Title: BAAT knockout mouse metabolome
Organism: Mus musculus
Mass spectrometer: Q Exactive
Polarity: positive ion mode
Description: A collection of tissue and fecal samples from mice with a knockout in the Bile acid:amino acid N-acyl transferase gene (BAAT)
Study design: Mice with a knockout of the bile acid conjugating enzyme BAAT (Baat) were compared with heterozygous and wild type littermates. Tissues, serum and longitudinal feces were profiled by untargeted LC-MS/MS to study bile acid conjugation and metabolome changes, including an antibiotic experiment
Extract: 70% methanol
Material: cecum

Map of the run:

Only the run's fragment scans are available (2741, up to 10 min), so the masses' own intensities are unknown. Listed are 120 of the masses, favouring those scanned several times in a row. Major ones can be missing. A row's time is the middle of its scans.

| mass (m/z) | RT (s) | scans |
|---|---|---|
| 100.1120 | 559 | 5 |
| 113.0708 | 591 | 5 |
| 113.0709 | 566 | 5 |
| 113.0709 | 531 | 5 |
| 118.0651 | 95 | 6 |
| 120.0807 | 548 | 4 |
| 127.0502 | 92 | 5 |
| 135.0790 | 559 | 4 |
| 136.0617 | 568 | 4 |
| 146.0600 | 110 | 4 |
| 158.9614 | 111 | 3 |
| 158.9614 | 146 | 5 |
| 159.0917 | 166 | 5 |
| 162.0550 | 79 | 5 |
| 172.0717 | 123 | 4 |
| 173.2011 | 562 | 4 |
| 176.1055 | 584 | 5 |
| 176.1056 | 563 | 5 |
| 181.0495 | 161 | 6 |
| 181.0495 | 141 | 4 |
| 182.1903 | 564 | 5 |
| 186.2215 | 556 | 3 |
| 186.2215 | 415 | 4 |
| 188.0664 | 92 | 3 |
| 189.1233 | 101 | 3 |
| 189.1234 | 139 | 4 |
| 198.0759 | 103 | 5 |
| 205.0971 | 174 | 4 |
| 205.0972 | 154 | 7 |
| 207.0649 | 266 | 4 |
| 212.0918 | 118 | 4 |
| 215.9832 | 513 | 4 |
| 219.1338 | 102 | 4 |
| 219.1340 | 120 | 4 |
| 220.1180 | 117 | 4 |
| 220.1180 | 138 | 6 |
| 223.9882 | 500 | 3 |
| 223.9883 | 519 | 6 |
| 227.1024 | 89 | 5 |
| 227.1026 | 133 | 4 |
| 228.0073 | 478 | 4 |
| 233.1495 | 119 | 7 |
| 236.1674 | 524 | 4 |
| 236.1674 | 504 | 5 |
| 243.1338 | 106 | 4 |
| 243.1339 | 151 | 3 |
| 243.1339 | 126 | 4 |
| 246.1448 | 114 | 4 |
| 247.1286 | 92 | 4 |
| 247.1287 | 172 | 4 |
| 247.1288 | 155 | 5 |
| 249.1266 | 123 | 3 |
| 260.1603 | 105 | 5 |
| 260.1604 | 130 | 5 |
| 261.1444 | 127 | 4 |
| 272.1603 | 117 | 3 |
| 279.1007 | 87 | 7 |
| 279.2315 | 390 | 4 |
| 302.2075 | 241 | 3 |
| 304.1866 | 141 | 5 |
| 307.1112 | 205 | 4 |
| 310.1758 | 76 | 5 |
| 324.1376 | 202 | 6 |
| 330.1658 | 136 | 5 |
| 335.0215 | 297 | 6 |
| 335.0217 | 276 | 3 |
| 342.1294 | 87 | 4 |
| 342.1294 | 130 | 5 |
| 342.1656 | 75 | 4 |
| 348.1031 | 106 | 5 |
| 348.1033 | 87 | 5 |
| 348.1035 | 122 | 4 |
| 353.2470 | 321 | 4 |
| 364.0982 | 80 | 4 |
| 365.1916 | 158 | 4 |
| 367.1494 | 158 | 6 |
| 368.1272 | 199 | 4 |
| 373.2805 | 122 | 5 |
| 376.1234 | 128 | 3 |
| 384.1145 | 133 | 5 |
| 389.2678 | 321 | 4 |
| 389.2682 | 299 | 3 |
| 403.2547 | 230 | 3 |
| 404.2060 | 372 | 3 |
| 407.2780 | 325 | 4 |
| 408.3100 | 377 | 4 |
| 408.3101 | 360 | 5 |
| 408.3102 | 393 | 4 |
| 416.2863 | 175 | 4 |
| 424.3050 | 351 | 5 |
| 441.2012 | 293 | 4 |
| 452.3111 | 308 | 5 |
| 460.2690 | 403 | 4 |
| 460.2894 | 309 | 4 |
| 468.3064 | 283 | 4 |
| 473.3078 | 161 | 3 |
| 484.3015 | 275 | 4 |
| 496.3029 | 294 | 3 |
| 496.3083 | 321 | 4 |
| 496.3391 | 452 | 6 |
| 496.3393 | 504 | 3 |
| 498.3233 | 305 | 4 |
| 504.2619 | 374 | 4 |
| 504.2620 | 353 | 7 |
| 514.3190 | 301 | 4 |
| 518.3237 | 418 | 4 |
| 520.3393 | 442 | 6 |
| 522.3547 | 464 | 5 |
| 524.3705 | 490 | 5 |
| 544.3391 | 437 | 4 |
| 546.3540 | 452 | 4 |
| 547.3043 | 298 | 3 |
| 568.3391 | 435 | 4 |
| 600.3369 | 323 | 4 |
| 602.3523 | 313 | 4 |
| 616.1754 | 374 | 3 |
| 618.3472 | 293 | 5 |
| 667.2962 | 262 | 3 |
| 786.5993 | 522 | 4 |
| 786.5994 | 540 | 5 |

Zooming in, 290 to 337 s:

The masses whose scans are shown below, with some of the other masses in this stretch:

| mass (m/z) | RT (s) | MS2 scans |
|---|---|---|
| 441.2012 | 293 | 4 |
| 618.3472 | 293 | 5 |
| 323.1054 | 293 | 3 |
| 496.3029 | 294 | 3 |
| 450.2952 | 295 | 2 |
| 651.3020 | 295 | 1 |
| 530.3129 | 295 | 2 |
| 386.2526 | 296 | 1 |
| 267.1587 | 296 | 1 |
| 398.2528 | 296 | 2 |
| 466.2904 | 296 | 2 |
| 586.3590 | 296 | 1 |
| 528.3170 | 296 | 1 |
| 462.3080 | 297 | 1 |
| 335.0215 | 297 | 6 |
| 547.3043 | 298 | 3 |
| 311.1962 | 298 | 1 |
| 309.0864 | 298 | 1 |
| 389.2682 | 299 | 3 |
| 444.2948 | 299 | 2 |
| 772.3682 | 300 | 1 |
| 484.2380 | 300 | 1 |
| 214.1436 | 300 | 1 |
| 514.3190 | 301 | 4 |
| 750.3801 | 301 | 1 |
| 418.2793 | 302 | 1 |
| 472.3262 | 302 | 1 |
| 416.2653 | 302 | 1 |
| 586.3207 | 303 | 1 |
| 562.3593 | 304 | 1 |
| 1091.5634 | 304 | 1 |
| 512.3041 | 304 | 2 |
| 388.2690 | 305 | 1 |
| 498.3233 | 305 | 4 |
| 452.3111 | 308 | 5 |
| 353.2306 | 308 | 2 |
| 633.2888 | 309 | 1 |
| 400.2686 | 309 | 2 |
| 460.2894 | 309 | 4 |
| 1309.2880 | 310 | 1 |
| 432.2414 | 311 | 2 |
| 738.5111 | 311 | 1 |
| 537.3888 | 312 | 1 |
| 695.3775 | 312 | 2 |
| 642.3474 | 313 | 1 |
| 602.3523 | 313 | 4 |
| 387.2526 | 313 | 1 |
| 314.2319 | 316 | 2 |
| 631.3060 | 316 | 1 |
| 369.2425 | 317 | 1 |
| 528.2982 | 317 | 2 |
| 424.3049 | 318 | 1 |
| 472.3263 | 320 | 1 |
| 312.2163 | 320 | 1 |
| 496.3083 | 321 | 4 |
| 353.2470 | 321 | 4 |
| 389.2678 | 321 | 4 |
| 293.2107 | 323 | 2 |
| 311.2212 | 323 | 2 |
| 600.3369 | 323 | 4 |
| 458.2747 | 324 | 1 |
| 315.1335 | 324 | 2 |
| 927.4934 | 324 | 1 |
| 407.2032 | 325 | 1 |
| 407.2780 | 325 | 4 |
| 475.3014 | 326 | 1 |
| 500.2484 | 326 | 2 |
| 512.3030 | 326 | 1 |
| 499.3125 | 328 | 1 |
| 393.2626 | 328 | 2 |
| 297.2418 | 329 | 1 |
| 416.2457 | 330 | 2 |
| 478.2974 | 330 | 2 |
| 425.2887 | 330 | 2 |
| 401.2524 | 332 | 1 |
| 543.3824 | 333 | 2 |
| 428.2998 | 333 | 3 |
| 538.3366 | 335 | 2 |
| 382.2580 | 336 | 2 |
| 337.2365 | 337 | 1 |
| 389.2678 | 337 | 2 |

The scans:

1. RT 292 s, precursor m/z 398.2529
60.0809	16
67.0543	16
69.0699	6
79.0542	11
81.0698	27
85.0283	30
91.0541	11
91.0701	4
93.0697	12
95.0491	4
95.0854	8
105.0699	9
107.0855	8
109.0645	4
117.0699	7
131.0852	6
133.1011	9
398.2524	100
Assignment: Fragments are those of a acylcarnitine. Mass fits CAR 14:3;O2, C21H35NO6, as [M+H]+.
Peak assignments:
m/z 60.0809 C3H10N+
m/z 67.0543 C5H7+
m/z 69.0699 C5H9+
m/z 79.0542 C6H7+
m/z 81.0698 C6H9+
m/z 85.0283 C4H5O2+
m/z 91.0541 C7H7+
m/z 93.0697 C7H9+
m/z 95.0491 C6H7O+
m/z 95.0854 C7H11+
m/z 105.0699 C8H9+
m/z 107.0855 C8H11+
m/z 109.0645 C7H9O+
m/z 117.0699 C9H9+
m/z 131.0852 C10H11+
m/z 133.1011 C10H13+
m/z 398.2524 C21H36NO6+ (precursor)

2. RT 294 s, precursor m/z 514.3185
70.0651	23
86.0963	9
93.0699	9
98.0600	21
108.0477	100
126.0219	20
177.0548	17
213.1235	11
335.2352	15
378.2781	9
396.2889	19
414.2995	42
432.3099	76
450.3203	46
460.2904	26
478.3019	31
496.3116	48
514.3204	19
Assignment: Ion C27H48NO6S+, likely [M+H]+ of C27H47NO6S; structure open. Likely class: Steroids and steroid derivatives.
Peak assignments:
m/z 70.0651 C4H8N+
m/z 86.0963 C5H12N+
m/z 93.0699 C7H9+
m/z 98.0600 C5H8NO+
m/z 108.0477 C3H10NOS+
m/z 126.0219 C2H8NO3S+
m/z 177.0548 C10H9O3+
m/z 335.2352 C24H31O+
m/z 378.2781 C26H36NO+
m/z 396.2889 C26H38NO2+
m/z 414.2995 C26H40NO3+
m/z 432.3099 C26H42NO4+
m/z 450.3203 C26H44NO5+ (CH4OS lost)
m/z 514.3204 C27H48NO6S+ (precursor)

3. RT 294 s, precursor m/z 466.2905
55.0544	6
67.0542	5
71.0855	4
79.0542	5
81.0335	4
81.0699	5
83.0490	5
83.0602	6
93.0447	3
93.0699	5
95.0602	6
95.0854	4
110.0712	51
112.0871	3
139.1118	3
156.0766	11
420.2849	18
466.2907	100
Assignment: Best ion formula, uncertain: C24H40N3O6+.
Peak assignments:
m/z 55.0544 C4H7+
m/z 67.0542 C5H7+
m/z 71.0855 C5H11+
m/z 79.0542 C6H7+
m/z 81.0335 C5H5O+
m/z 81.0699 C6H9+
m/z 83.0490 C5H7O+
m/z 83.0602 C4H7N2+
m/z 93.0447 C5H5N2+
m/z 93.0699 C7H9+
m/z 95.0602 C5H7N2+
m/z 95.0854 C7H11+
m/z 110.0712 C5H8N3+
m/z 112.0871 C5H10N3+
m/z 139.1118 C9H15O+
m/z 156.0766 C6H10N3O2+
m/z 420.2849 C23H38N3O4+ (CH2O2 lost)
m/z 466.2907 C24H40N3O6+ (precursor)

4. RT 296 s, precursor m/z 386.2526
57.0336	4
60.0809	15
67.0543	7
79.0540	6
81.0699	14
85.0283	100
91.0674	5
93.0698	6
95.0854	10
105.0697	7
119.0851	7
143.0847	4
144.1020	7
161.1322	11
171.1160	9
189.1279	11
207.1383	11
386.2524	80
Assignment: [M+H]+ of CAR 13:2;O2, C20H35NO6 (rule-based lipid annotation).
Peak assignments:
m/z 57.0336 C3H5O+
m/z 60.0809 C3H10N+
m/z 67.0543 C5H7+
m/z 79.0540 C6H7+
m/z 81.0699 C6H9+
m/z 85.0283 C4H5O2+
m/z 93.0698 C7H9+
m/z 95.0854 C7H11+
m/z 105.0697 C8H9+
m/z 119.0851 C9H11+
m/z 143.0847 C11H11+
m/z 144.1020 C7H14NO2+
m/z 161.1322 C12H17+
m/z 171.1160 C13H15+
m/z 189.1279 C13H17O+
m/z 207.1383 C13H19O2+
m/z 386.2524 C20H36NO6+ (precursor)

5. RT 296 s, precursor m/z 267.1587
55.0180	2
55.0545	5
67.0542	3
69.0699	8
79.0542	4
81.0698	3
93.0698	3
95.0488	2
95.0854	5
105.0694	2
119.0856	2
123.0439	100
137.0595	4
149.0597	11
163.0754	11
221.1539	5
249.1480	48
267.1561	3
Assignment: Ion formula C15H23O4+; adduct and structure open.
Peak assignments:
m/z 55.0545 C4H7+
m/z 69.0699 C5H9+
m/z 95.0854 C7H11+
m/z 123.0439 C7H7O2+
m/z 137.0595 C8H9O2+
m/z 149.0597 C9H9O2+
m/z 163.0754 C10H11O2+
m/z 221.1539 C14H21O2+ (CH2O2 lost)
m/z 249.1480 C15H21O3+ (H2O lost)
m/z 267.1561 C15H23O4+ (precursor)

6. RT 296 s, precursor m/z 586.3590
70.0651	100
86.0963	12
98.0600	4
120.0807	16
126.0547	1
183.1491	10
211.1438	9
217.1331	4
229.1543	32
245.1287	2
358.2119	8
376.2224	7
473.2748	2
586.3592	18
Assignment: Ion C31H48N5O6+, likely [M+H]+ of C31H47N5O6; structure open. Likely class: Polypeptides.
Peak assignments:
m/z 70.0651 C4H8N+
m/z 86.0963 C5H12N+
m/z 120.0807 C8H10N+
m/z 183.1491 C10H19N2O+
m/z 211.1438 C11H19N2O2+
m/z 217.1331 C13H17N2O+
m/z 229.1543 C11H21N2O3+
m/z 358.2119 C20H28N3O3+
m/z 376.2224 C20H30N3O4+
m/z 586.3592 C31H48N5O6+ (precursor)

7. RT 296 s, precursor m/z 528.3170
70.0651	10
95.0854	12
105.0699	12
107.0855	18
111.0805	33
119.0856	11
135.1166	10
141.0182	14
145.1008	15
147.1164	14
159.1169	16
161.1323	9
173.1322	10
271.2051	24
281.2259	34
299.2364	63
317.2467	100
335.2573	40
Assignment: Ion C27H46NO9+, likely [M+NH4]+ of C27H42O9; structure open. Likely class: Steroids and steroid derivatives.
Peak assignments:
m/z 95.0854 C7H11+
m/z 105.0699 C8H9+
m/z 107.0855 C8H11+
m/z 111.0805 C7H11O+
m/z 119.0856 C9H11+
m/z 135.1166 C10H15+
m/z 141.0182 C6H5O4+
m/z 145.1008 C11H13+
m/z 147.1164 C11H15+
m/z 159.1169 C12H15+
m/z 161.1323 C12H17+
m/z 173.1322 C13H17+
m/z 271.2051 C19H27O+
m/z 281.2259 C21H29+
m/z 299.2364 C21H31O+
m/z 317.2467 C21H33O2+
m/z 335.2573 C21H35O3+

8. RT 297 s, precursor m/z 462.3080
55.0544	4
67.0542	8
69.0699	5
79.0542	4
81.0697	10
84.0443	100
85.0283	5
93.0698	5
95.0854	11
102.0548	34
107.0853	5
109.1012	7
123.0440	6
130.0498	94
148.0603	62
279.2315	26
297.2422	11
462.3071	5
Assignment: Best ion formula, uncertain: C23H44NO8+.
Peak assignments:
m/z 55.0544 C4H7+
m/z 67.0542 C5H7+
m/z 69.0699 C5H9+
m/z 79.0542 C6H7+
m/z 81.0697 C6H9+
m/z 84.0443 C4H6NO+
m/z 85.0283 C4H5O2+
m/z 93.0698 C7H9+
m/z 95.0854 C7H11+
m/z 102.0548 C4H8NO2+
m/z 107.0853 C8H11+
m/z 109.1012 C8H13+
m/z 123.0440 C7H7O2+
m/z 130.0498 C5H8NO3+
m/z 148.0603 C5H10NO4+
m/z 279.2315 C18H31O2+
m/z 297.2422 C18H33O3+
m/z 462.3071 C23H44NO8+ (precursor)

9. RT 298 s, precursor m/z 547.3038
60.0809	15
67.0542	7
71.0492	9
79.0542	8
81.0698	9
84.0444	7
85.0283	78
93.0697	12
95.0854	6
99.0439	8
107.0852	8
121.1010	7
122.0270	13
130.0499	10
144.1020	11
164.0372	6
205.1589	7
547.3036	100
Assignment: Ion C26H47N2O8S+, likely [M+NH4]+ of C26H43NO8S; structure open. This scan alone may not settle the call.
Peak assignments:
m/z 60.0809 C3H10N+
m/z 67.0542 C5H7+
m/z 71.0492 C4H7O+
m/z 79.0542 C6H7+
m/z 81.0698 C6H9+
m/z 84.0444 C4H6NO+
m/z 85.0283 C4H5O2+
m/z 93.0697 C7H9+
m/z 95.0854 C7H11+
m/z 99.0439 C5H7O2+
m/z 107.0852 C8H11+
m/z 121.1010 C9H13+
m/z 122.0270 C3H8NO2S+
m/z 130.0499 C5H8NO3+
m/z 144.1020 C7H14NO2+
m/z 164.0372 C5H10NO3S+
m/z 205.1589 C14H21O+
m/z 547.3036 C26H47N2O8S+ (precursor)

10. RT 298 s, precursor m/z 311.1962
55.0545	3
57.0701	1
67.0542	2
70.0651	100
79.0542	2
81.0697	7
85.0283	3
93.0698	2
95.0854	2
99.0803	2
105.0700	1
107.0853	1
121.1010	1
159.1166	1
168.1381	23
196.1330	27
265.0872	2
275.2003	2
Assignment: Ion C16H27N2O4+, likely [M+H]+ of C16H26N2O4; structure open. Likely class: Carboxylic acids and derivatives.
Candidates for C16H26N2O4 [M+H]+, with the chance of each:
CCCCCC(=O)N1CCCC1C(=O)N1CCCC1C(=O)O (in silico), p=16%
other, p=84%
Peak assignments:
m/z 70.0651 C4H8N+
m/z 81.0697 C6H9+
m/z 168.1381 C10H18NO+
m/z 196.1330 C11H18NO2+

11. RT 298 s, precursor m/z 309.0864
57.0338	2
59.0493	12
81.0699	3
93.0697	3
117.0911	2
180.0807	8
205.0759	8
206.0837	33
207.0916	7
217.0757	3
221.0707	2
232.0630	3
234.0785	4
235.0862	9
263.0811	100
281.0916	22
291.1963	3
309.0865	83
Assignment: Likely Flazin, O=C(O)c1cc2c([nH]c3ccccc32)c(-c2ccc(CO)o2)n1 (C17H12N2O4, [M+H]+). Likely class: Harmala alkaloids.
Candidates for C17H12N2O4 [M+H]+, with the chance of each:
Flazin, O=C(O)c1cc2c([nH]c3ccccc32)c(-c2ccc(CO)o2)n1, p=72%
other, p=28%
Peak assignments:
m/z 180.0807 C13H10N+
m/z 205.0759 C14H9N2+
m/z 206.0837 C14H10N2+•
m/z 207.0916 C14H11N2+
m/z 235.0862 C15H11N2O+ (C2H2O3 lost)
m/z 263.0811 C16H11N2O2+ (CH2O2 lost)
m/z 281.0916 C16H13N2O3+ (CO lost)
m/z 309.0865 C17H13N2O4+ (precursor)

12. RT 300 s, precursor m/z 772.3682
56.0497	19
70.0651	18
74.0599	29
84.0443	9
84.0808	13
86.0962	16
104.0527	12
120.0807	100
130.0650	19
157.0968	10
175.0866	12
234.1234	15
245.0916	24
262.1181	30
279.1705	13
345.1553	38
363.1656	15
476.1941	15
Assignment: Ion C37H54N7O9S+, likely [M+H]+ of C37H53N7O9S; structure open. Likely class: Carboxylic acids and derivatives.
Peak assignments:
m/z 56.0497 C3H6N+
m/z 70.0651 C4H8N+
m/z 74.0599 C3H8NO+
m/z 84.0443 C4H6NO+
m/z 84.0808 C5H10N+
m/z 86.0962 C5H12N+
m/z 104.0527 C4H10NS+
m/z 120.0807 C8H10N+
m/z 130.0650 C9H8N+
m/z 157.0968 C7H13N2O2+
m/z 175.0866 C10H11N2O+
m/z 234.1234 C12H16N3O2+
m/z 262.1181 C13H16N3O3+
m/z 279.1705 C15H23N2O3+

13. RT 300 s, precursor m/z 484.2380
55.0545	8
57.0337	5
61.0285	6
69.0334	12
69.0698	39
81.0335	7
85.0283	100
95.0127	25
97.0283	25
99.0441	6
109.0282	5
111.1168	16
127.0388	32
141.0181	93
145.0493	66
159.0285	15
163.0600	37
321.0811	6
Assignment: Ion C20H38NO12+, likely [M+NH4]+ of C20H34O12; structure open.
Peak assignments:
m/z 55.0545 C4H7+
m/z 57.0337 C3H5O+
m/z 61.0285 C2H5O2+
m/z 69.0334 C4H5O+
m/z 69.0698 C5H9+
m/z 81.0335 C5H5O+
m/z 85.0283 C4H5O2+
m/z 95.0127 C5H3O2+
m/z 97.0283 C5H5O2+
m/z 99.0441 C5H7O2+
m/z 109.0282 C6H5O2+
m/z 111.1168 C8H15+
m/z 127.0388 C6H7O3+
m/z 141.0181 C6H5O4+
m/z 145.0493 C6H9O4+
m/z 159.0285 C6H7O5+
m/z 163.0600 C6H11O5+

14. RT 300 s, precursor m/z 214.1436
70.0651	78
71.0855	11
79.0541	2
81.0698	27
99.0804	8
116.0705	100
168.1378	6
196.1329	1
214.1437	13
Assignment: Ion formula C11H20NO3+; adduct and structure open. Likely class: Carboxylic acids and derivatives.
Peak assignments:
m/z 70.0651 C4H8N+
m/z 71.0855 C5H11+
m/z 81.0698 C6H9+
m/z 99.0804 C6H11O+
m/z 116.0705 C5H10NO2+ (C6H10O lost)
m/z 168.1378 C10H18NO+ (CH2O2 lost)
m/z 214.1437 C11H20NO3+ (precursor)

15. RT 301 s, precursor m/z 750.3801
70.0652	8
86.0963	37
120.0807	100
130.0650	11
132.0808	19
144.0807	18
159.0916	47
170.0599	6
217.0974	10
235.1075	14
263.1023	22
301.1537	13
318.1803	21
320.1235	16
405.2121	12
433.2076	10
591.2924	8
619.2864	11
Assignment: Ion C38H52N7O9+, likely [M+H]+ of C38H51N7O9; structure open. Likely class: Polypeptides.
Peak assignments:
m/z 70.0652 C4H8N+
m/z 86.0963 C5H12N+
m/z 120.0807 C8H10N+
m/z 130.0650 C9H8N+
m/z 132.0808 C9H10N+
m/z 144.0807 C10H10N+
m/z 159.0916 C10H11N2+
m/z 170.0599 C11H8NO+
m/z 217.0974 C12H13N2O2+
m/z 235.1075 C12H15N2O3+
m/z 263.1023 C13H15N2O4+
m/z 301.1537 C17H21N2O3+
m/z 318.1803 C17H24N3O3+
m/z 320.1235 C15H18N3O5+
m/z 433.2076 C21H29N4O6+
m/z 619.2864 C32H39N6O7+

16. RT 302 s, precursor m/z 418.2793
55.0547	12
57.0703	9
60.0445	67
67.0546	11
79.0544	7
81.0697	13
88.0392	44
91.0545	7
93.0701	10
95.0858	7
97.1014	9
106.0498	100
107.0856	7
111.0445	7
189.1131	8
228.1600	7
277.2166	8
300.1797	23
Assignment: Ion C21H40NO7+, likely [M+H]+ of C21H39NO7; structure open.
Peak assignments:
m/z 55.0547 C4H7+
m/z 57.0703 C4H9+
m/z 60.0445 C2H6NO+
m/z 67.0546 C5H7+
m/z 79.0544 C6H7+
m/z 81.0697 C6H9+
m/z 88.0392 C3H6NO2+
m/z 91.0545 C7H7+
m/z 93.0701 C7H9+
m/z 95.0858 C7H11+
m/z 97.1014 C7H13+
m/z 106.0498 C3H8NO3+
m/z 107.0856 C8H11+
m/z 111.0445 C6H7O2+
m/z 228.1600 C12H22NO3+
m/z 277.2166 C18H29O2+
m/z 300.1797 C15H26NO5+

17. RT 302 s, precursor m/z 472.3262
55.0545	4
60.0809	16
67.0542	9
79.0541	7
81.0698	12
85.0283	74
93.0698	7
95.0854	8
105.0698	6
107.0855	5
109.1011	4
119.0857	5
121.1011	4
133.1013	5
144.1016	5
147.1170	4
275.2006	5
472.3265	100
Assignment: Ion C25H46NO7+, likely [M+H]+ of C25H45NO7; structure open. Likely class: Fatty Acyls.
Peak assignments:
m/z 55.0545 C4H7+
m/z 60.0809 C3H10N+
m/z 67.0542 C5H7+
m/z 79.0541 C6H7+
m/z 81.0698 C6H9+
m/z 85.0283 C4H5O2+
m/z 93.0698 C7H9+
m/z 95.0854 C7H11+
m/z 105.0698 C8H9+
m/z 107.0855 C8H11+
m/z 109.1011 C8H13+
m/z 119.0857 C9H11+
m/z 121.1011 C9H13+
m/z 133.1013 C10H13+
m/z 144.1016 C7H14NO2+
m/z 147.1170 C11H15+
m/z 472.3265 C25H46NO7+ (precursor)

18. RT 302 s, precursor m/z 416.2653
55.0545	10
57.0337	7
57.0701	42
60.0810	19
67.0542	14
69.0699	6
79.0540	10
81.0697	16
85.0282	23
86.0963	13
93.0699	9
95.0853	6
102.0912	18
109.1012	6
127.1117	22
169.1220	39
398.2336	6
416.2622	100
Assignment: Best ion formula, uncertain: C21H38NO7+. Another ion of the same compound would help confirm this.
Peak assignments:
m/z 55.0545 C4H7+
m/z 57.0337 C3H5O+
m/z 57.0701 C4H9+
m/z 60.0810 C3H10N+
m/z 67.0542 C5H7+
m/z 69.0699 C5H9+
m/z 79.0540 C6H7+
m/z 81.0697 C6H9+
m/z 85.0282 C4H5O2+
m/z 86.0963 C5H12N+
m/z 93.0699 C7H9+
m/z 95.0853 C7H11+
m/z 102.0912 C5H12NO+
m/z 109.1012 C8H13+
m/z 127.1117 C8H15O+
m/z 169.1220 C10H17O2+
m/z 416.2622 C21H38NO7+ (precursor)

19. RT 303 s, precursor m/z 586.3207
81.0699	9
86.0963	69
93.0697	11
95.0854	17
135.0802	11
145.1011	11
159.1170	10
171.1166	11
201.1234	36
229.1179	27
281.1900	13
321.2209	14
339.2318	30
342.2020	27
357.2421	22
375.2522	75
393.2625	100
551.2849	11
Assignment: Best ion formula, uncertain: C29H48NO11+.
Peak assignments:
m/z 81.0699 C6H9+
m/z 93.0697 C7H9+
m/z 95.0854 C7H11+
m/z 135.0802 C9H11O+
m/z 145.1011 C11H13+
m/z 159.1170 C12H15+
m/z 171.1166 C13H15+
m/z 281.1900 C20H25O+
m/z 321.2209 C23H29O+
m/z 342.2020 C18H30O6+•
m/z 357.2421 C23H33O3+
m/z 375.2522 C23H35O4+
m/z 393.2625 C23H37O5+
m/z 551.2849 C29H43O10+ (H2O + NH3 lost)

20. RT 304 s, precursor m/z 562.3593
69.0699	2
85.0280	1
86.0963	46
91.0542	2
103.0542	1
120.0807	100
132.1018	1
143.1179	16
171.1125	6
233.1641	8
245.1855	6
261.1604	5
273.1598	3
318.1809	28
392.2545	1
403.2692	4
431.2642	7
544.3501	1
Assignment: Ion C29H48N5O6+, likely [M+H]+ of C29H47N5O6; structure open.
Peak assignments:
m/z 86.0963 C5H12N+
m/z 120.0807 C8H10N+
m/z 143.1179 C7H15N2O+
m/z 171.1125 C8H15N2O2+
m/z 233.1641 C14H21N2O+
m/z 245.1855 C12H25N2O3+
m/z 261.1604 C15H21N2O2+
m/z 318.1809 C17H24N3O3+
m/z 403.2692 C22H35N4O3+
m/z 431.2642 C23H35N4O4+

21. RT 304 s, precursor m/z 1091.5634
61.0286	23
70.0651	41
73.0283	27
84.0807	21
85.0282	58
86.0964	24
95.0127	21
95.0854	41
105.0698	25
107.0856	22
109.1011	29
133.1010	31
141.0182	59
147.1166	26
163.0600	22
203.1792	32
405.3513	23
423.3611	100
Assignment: Low-mass fragments fit 147.1166 C11H15+, 141.0182 C6H5O4+, 133.1010 C10H13+, 109.1011 C8H13+, 107.0856 C8H11+, 105.0698 C8H9+, 95.0854 C7H11+, 95.0127 C5H3O2+, 86.0964 C5H12N+, 85.0282 C4H5O2+, 84.0807 C5H10N+, 73.0283 C3H5O2+, 70.0651 C4H8N+, 61.0286 C2H5O2+. Often a marker: 86.0964 (leucine or isoleucine immonium), 84.0807 (lysine or pipecolate immonium), 70.0651 (proline immonium); isomers are possible. No confident formula. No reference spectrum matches.

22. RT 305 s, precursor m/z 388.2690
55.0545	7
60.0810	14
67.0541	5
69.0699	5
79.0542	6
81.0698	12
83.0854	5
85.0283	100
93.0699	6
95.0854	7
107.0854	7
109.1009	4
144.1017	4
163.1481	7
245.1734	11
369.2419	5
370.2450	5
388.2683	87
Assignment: acylcarnitine; CAR 13:1;O2; C20H37NO6; [M+H]+.
Peak assignments:
m/z 55.0545 C4H7+
m/z 60.0810 C3H10N+
m/z 67.0541 C5H7+
m/z 69.0699 C5H9+
m/z 79.0542 C6H7+
m/z 81.0698 C6H9+
m/z 83.0854 C6H11+
m/z 85.0283 C4H5O2+
m/z 93.0699 C7H9+
m/z 95.0854 C7H11+
m/z 107.0854 C8H11+
m/z 163.1481 C12H19+
m/z 388.2683 C20H38NO6+ (precursor)

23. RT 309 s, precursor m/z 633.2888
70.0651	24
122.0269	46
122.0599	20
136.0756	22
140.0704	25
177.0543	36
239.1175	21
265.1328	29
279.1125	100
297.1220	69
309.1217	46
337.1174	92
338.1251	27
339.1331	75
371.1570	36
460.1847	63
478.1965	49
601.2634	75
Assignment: Ion C34H41N4O8+, likely [M+H]+ of C34H40N4O8; structure open. Likely class: Tetrapyrroles and derivatives.
Candidates for C34H40N4O8 [M+H]+, with the chance of each:
C=CC1=C(C)C(Cc2[nH]c(C3c4[nH]c(CC5NC(=O)C(C)=C5CCO)c(C)c4C(=O)C3C(=O)OC)c(CCC(=O)O)c2C)NC1=O, p=45%
COC(=O)C1C(=O)c2c([nH]c(Cc3[nH]c(C=O)c(C)c3CCO)c2C)C1c1[nH]c(CC2NC(=O)C(C)=C2C)c(C)c1CCC(=O)O (in silico), p=3%
other, p=52%
Peak assignments:
m/z 70.0651 C4H8N+
m/z 122.0599 C7H8NO+
m/z 136.0756 C8H10NO+
m/z 140.0704 C7H10NO2+
m/z 177.0543 C10H9O3+
m/z 239.1175 C15H15N2O+
m/z 265.1328 C17H17N2O+
m/z 279.1125 C17H15N2O2+
m/z 297.1220 C17H17N2O3+
m/z 309.1217 C15H19NO6+•
m/z 337.1174 C19H17N2O4+
m/z 338.1251 C19H18N2O4+•
m/z 339.1331 C19H19N2O4+
m/z 460.1847 C26H26N3O5+
m/z 478.1965 C26H28N3O6+
m/z 601.2634 C33H37N4O7+ (CH4O lost)

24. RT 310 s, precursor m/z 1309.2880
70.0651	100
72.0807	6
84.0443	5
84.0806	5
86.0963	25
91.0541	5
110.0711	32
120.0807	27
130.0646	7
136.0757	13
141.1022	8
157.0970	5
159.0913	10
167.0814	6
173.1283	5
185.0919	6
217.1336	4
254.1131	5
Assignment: Low-mass fragments fit 167.0814 C8H11N2O2+, 159.0913 C10H11N2+, 141.1022 C7H13N2O+, 136.0757 C8H10NO+, 130.0646 C9H8N+, 120.0807 C8H10N+, 110.0711 C5H8N3+, 86.0963 C5H12N+, 84.0806 C5H10N+, 84.0443 C4H6NO+, 72.0807 C4H10N+, 70.0651 C4H8N+. Often a marker: 120.0807 (phenylalanine immonium), 110.0711 (histidine immonium), 86.0963 (leucine or isoleucine immonium); isomers are possible. No confident formula. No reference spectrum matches.

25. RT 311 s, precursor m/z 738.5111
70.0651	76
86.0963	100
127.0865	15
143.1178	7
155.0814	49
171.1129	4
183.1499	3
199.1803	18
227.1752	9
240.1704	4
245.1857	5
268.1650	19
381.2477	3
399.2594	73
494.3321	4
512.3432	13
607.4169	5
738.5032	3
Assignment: Ion C37H68N7O8+, likely [M+H]+ of C37H67N7O8; structure open. Likely class: Carboxylic acids and derivatives.
Peak assignments:
m/z 70.0651 C4H8N+
m/z 86.0963 C5H12N+
m/z 127.0865 C6H11N2O+
m/z 143.1178 C7H15N2O+
m/z 155.0814 C7H11N2O2+
m/z 199.1803 C11H23N2O+
m/z 227.1752 C12H23N2O2+
m/z 245.1857 C12H25N2O3+
m/z 268.1650 C13H22N3O3+
m/z 399.2594 C19H35N4O5+
m/z 512.3432 C25H46N5O6+
m/z 607.4169 C31H55N6O6+
m/z 738.5032 C37H68N7O8+ (precursor)

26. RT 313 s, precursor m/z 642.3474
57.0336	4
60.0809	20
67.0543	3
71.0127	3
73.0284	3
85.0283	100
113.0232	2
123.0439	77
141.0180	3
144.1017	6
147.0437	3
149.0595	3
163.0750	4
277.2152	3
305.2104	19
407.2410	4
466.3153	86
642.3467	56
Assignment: Ion C32H52NO12+, likely [M+H]+ of C32H51NO12; structure open. Likely class: Fatty Acyls.
Candidates for C32H51NO12 [M+H]+, with the chance of each:
C[N+](C)(C)CC(CC(=O)[O-])OC(=O)CCCCCCCCCCCCc1cc(O)cc(OC2OC(C(=O)O)C(O)C(O)C2O)c1 (in silico), p=20%
other, p=80%
Peak assignments:
m/z 57.0336 C3H5O+
m/z 60.0809 C3H10N+
m/z 85.0283 C4H5O2+
m/z 123.0439 C7H7O2+
m/z 144.1017 C7H14NO2+
m/z 163.0750 C10H11O2+
m/z 305.2104 C19H29O3+
m/z 407.2410 C23H35O6+
m/z 466.3153 C26H44NO6+
m/z 642.3467 C32H52NO12+ (precursor)

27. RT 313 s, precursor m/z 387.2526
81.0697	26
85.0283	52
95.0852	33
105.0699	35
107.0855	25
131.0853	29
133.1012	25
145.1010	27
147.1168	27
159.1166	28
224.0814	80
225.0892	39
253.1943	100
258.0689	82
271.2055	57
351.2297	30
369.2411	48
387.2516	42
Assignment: [M+H]+ of C24H34O4; probably Bufalin, CC12CCC(O)CC1CCC1C2CCC2(C)C(c3ccc(=O)oc3)CCC12O or a near isomer. Likely class: Steroids and steroid derivatives.
Candidates for C24H34O4 [M+H]+, with the chance of each:
Bufalin, CC12CCC(O)CC1CCC1C2CCC2(C)C(c3ccc(=O)oc3)CCC12O, p=31%
CC12CCC(O)CC1CCC1C2CCC2(C)C3CCC12OC=C3C=CC(=O)O, p=3%
other, p=66%
Peak assignments:
m/z 81.0697 C6H9+
m/z 85.0283 C4H5O2+
m/z 95.0852 C7H11+
m/z 105.0699 C8H9+
m/z 107.0855 C8H11+
m/z 131.0853 C10H11+
m/z 133.1012 C10H13+
m/z 145.1010 C11H13+
m/z 147.1168 C11H15+
m/z 159.1166 C12H15+
m/z 253.1943 C19H25+
m/z 271.2055 C19H27O+
m/z 369.2411 C24H33O3+ (H2O lost)
m/z 387.2516 C24H35O4+ (precursor)

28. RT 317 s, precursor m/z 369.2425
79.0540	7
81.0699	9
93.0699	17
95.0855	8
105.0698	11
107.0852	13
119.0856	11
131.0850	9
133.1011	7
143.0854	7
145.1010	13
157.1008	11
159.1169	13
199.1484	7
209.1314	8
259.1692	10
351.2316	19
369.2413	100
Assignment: Elutes with scan 27, and together they fit one molecule, C24H34O4, as [M+H]+ there and [M+H-H2O]+ here. The ion is then C24H33O3+.
Peak assignments:
m/z 79.0540 C6H7+
m/z 81.0699 C6H9+
m/z 93.0699 C7H9+
m/z 95.0855 C7H11+
m/z 105.0698 C8H9+
m/z 107.0852 C8H11+
m/z 119.0856 C9H11+
m/z 131.0850 C10H11+
m/z 133.1011 C10H13+
m/z 143.0854 C11H11+
m/z 145.1010 C11H13+
m/z 157.1008 C12H13+
m/z 159.1169 C12H15+
m/z 199.1484 C15H19+
m/z 209.1314 C16H17+
m/z 351.2316 C24H31O2+ (H2O lost)
m/z 369.2413 C24H33O3+ (precursor)

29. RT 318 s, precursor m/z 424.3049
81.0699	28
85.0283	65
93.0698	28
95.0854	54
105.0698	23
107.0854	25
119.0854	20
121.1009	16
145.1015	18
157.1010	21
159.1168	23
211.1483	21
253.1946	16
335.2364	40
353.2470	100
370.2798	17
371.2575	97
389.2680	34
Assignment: acylcarnitine; CAR 17:3;O; C24H41NO5; [M+H]+.
Peak assignments:
m/z 81.0699 C6H9+
m/z 85.0283 C4H5O2+
m/z 93.0698 C7H9+
m/z 95.0854 C7H11+
m/z 105.0698 C8H9+
m/z 107.0854 C8H11+
m/z 119.0854 C9H11+
m/z 121.1009 C9H13+
m/z 145.1015 C11H13+
m/z 157.1010 C12H13+
m/z 159.1168 C12H15+
m/z 211.1483 C16H19+
m/z 335.2364 C24H31O+
m/z 353.2470 C24H33O2+
m/z 371.2575 C24H35O3+ (2 H2O + NH3 lost)
m/z 389.2680 C24H37O4+ (H2O + NH3 lost)

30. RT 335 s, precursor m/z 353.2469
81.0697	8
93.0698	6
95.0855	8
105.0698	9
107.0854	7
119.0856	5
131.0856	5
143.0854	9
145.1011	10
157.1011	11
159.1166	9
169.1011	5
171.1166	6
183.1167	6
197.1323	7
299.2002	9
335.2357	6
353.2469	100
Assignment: Ion formula C24H33O2+; adduct and structure open. Likely class: Steroids and steroid derivatives.
Peak assignments:
m/z 81.0697 C6H9+
m/z 93.0698 C7H9+
m/z 95.0855 C7H11+
m/z 105.0698 C8H9+
m/z 107.0854 C8H11+
m/z 119.0856 C9H11+
m/z 131.0856 C10H11+
m/z 143.0854 C11H11+
m/z 145.1011 C11H13+
m/z 157.1011 C12H13+
m/z 159.1166 C12H15+
m/z 169.1011 C13H13+
m/z 171.1166 C13H15+
m/z 183.1167 C14H15+
m/z 197.1323 C15H17+
m/z 299.2002 C20H27O2+ (C4H6 lost)
m/z 335.2357 C24H31O+ (H2O lost)
m/z 353.2469 C24H33O2+ (precursor)

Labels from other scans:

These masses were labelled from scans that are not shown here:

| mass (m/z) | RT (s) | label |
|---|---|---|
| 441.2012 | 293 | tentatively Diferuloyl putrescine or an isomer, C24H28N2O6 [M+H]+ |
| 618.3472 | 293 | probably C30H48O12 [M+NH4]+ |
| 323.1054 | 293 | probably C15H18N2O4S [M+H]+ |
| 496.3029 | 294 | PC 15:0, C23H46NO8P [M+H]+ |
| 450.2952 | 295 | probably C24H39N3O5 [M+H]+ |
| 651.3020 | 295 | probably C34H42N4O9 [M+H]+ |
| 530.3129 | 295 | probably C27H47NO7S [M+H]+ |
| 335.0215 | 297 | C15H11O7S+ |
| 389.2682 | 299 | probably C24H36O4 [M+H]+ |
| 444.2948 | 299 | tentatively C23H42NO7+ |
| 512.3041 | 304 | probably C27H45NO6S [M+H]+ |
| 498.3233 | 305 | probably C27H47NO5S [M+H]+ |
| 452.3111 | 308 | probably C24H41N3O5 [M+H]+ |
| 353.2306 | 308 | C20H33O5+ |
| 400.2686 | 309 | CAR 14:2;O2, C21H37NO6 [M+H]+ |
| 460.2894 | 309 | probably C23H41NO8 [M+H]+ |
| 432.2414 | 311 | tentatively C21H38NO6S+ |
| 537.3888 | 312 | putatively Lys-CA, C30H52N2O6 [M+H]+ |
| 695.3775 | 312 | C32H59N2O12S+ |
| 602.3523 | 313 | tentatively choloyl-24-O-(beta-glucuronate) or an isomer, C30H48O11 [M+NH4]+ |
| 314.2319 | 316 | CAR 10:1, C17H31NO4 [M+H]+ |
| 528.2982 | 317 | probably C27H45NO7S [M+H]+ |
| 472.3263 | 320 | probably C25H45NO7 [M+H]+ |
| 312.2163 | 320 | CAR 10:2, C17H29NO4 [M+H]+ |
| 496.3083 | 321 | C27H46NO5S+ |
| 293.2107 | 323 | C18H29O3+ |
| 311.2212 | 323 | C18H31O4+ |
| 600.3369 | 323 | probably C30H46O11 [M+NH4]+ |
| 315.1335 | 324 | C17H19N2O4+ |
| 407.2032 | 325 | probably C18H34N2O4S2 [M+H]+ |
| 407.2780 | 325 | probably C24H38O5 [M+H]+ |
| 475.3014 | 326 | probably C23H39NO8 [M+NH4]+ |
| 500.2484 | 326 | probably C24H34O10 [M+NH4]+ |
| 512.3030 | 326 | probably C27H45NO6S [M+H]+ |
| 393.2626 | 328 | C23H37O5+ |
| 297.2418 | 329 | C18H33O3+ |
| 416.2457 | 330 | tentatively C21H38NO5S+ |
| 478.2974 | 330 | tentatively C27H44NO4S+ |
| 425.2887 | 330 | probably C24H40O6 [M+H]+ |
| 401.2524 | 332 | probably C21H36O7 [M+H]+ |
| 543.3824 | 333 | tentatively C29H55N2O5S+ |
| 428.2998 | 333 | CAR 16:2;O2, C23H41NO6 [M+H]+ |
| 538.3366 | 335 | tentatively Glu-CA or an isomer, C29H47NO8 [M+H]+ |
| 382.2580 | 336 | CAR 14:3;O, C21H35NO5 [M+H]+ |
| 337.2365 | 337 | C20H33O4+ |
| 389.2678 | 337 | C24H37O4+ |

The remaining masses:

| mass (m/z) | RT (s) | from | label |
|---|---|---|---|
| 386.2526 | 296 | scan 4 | CAR 13:2;O2, C20H35NO6 [M+H]+ |
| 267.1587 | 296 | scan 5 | C15H23O4+ |
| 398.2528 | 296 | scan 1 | CAR 14:3;O2, C21H35NO6 [M+H]+ |
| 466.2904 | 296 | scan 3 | tentatively C24H40N3O6+ |
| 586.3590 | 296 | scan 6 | probably C31H47N5O6 [M+H]+ |
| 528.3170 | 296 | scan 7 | probably C27H42O9 [M+NH4]+ |
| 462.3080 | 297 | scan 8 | tentatively C23H44NO8+ |
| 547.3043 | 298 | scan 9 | probably C26H43NO8S [M+NH4]+ |
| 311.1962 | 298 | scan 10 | probably C16H26N2O4 [M+H]+ |
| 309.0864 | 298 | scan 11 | likely Flazin, C17H12N2O4 [M+H]+ |
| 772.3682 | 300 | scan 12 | probably C37H53N7O9S [M+H]+ |
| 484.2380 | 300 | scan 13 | probably C20H34O12 [M+NH4]+ |
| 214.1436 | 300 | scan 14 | C11H20NO3+ |
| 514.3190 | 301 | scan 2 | probably C27H47NO6S [M+H]+ |
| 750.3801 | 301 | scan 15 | probably C38H51N7O9 [M+H]+ |
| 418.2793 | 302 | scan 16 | probably C21H39NO7 [M+H]+ |
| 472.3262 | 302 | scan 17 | probably C25H45NO7 [M+H]+ |
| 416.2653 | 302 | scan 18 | tentatively C21H38NO7+ |
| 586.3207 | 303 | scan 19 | tentatively C29H48NO11+ |
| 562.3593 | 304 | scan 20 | probably C29H47N5O6 [M+H]+ |
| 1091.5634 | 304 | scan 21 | unknown |
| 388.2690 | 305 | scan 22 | CAR 13:1;O2, C20H37NO6 [M+H]+ |
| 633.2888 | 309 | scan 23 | probably C34H40N4O8 [M+H]+ |
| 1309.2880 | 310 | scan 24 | unknown |
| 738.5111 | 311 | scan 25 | probably C37H67N7O8 [M+H]+ |
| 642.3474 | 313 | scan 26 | probably C32H51NO12 [M+H]+ |
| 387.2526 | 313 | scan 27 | likely Bufalin or an isomer, C24H34O4 [M+H]+ |
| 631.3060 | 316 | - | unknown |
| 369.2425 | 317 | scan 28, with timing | probably [M+H-H2O]+ of the molecule that gives 387.2526 (likely Bufalin or an isomer) |
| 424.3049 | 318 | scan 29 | CAR 17:3;O, C24H41NO5 [M+H]+ |
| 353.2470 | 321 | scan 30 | C24H33O2+ |
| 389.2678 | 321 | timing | probably [M+H-H2O]+ of the molecule that gives 407.2780 (C24H38O5) |
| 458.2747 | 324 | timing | probably [M+H]+ of the molecule that gives 475.3014 (C23H39NO8) |
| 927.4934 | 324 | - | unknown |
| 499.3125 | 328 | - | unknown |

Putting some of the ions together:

- At 313 s, 2 masses probably come from one molecule, likely Bufalin or an isomer (C24H34O4): 387.2526 [M+H]+ and 369.2425 [M+H-H2O]+.
- At 325 s, 2 masses probably come from one molecule, C24H38O5: 407.2780 [M+H]+ and 389.2678 [M+H-H2O]+.
- At 326 s, 2 masses probably come from one molecule, C23H39NO8: 475.3014 [M+NH4]+ and 458.2747 [M+H]+.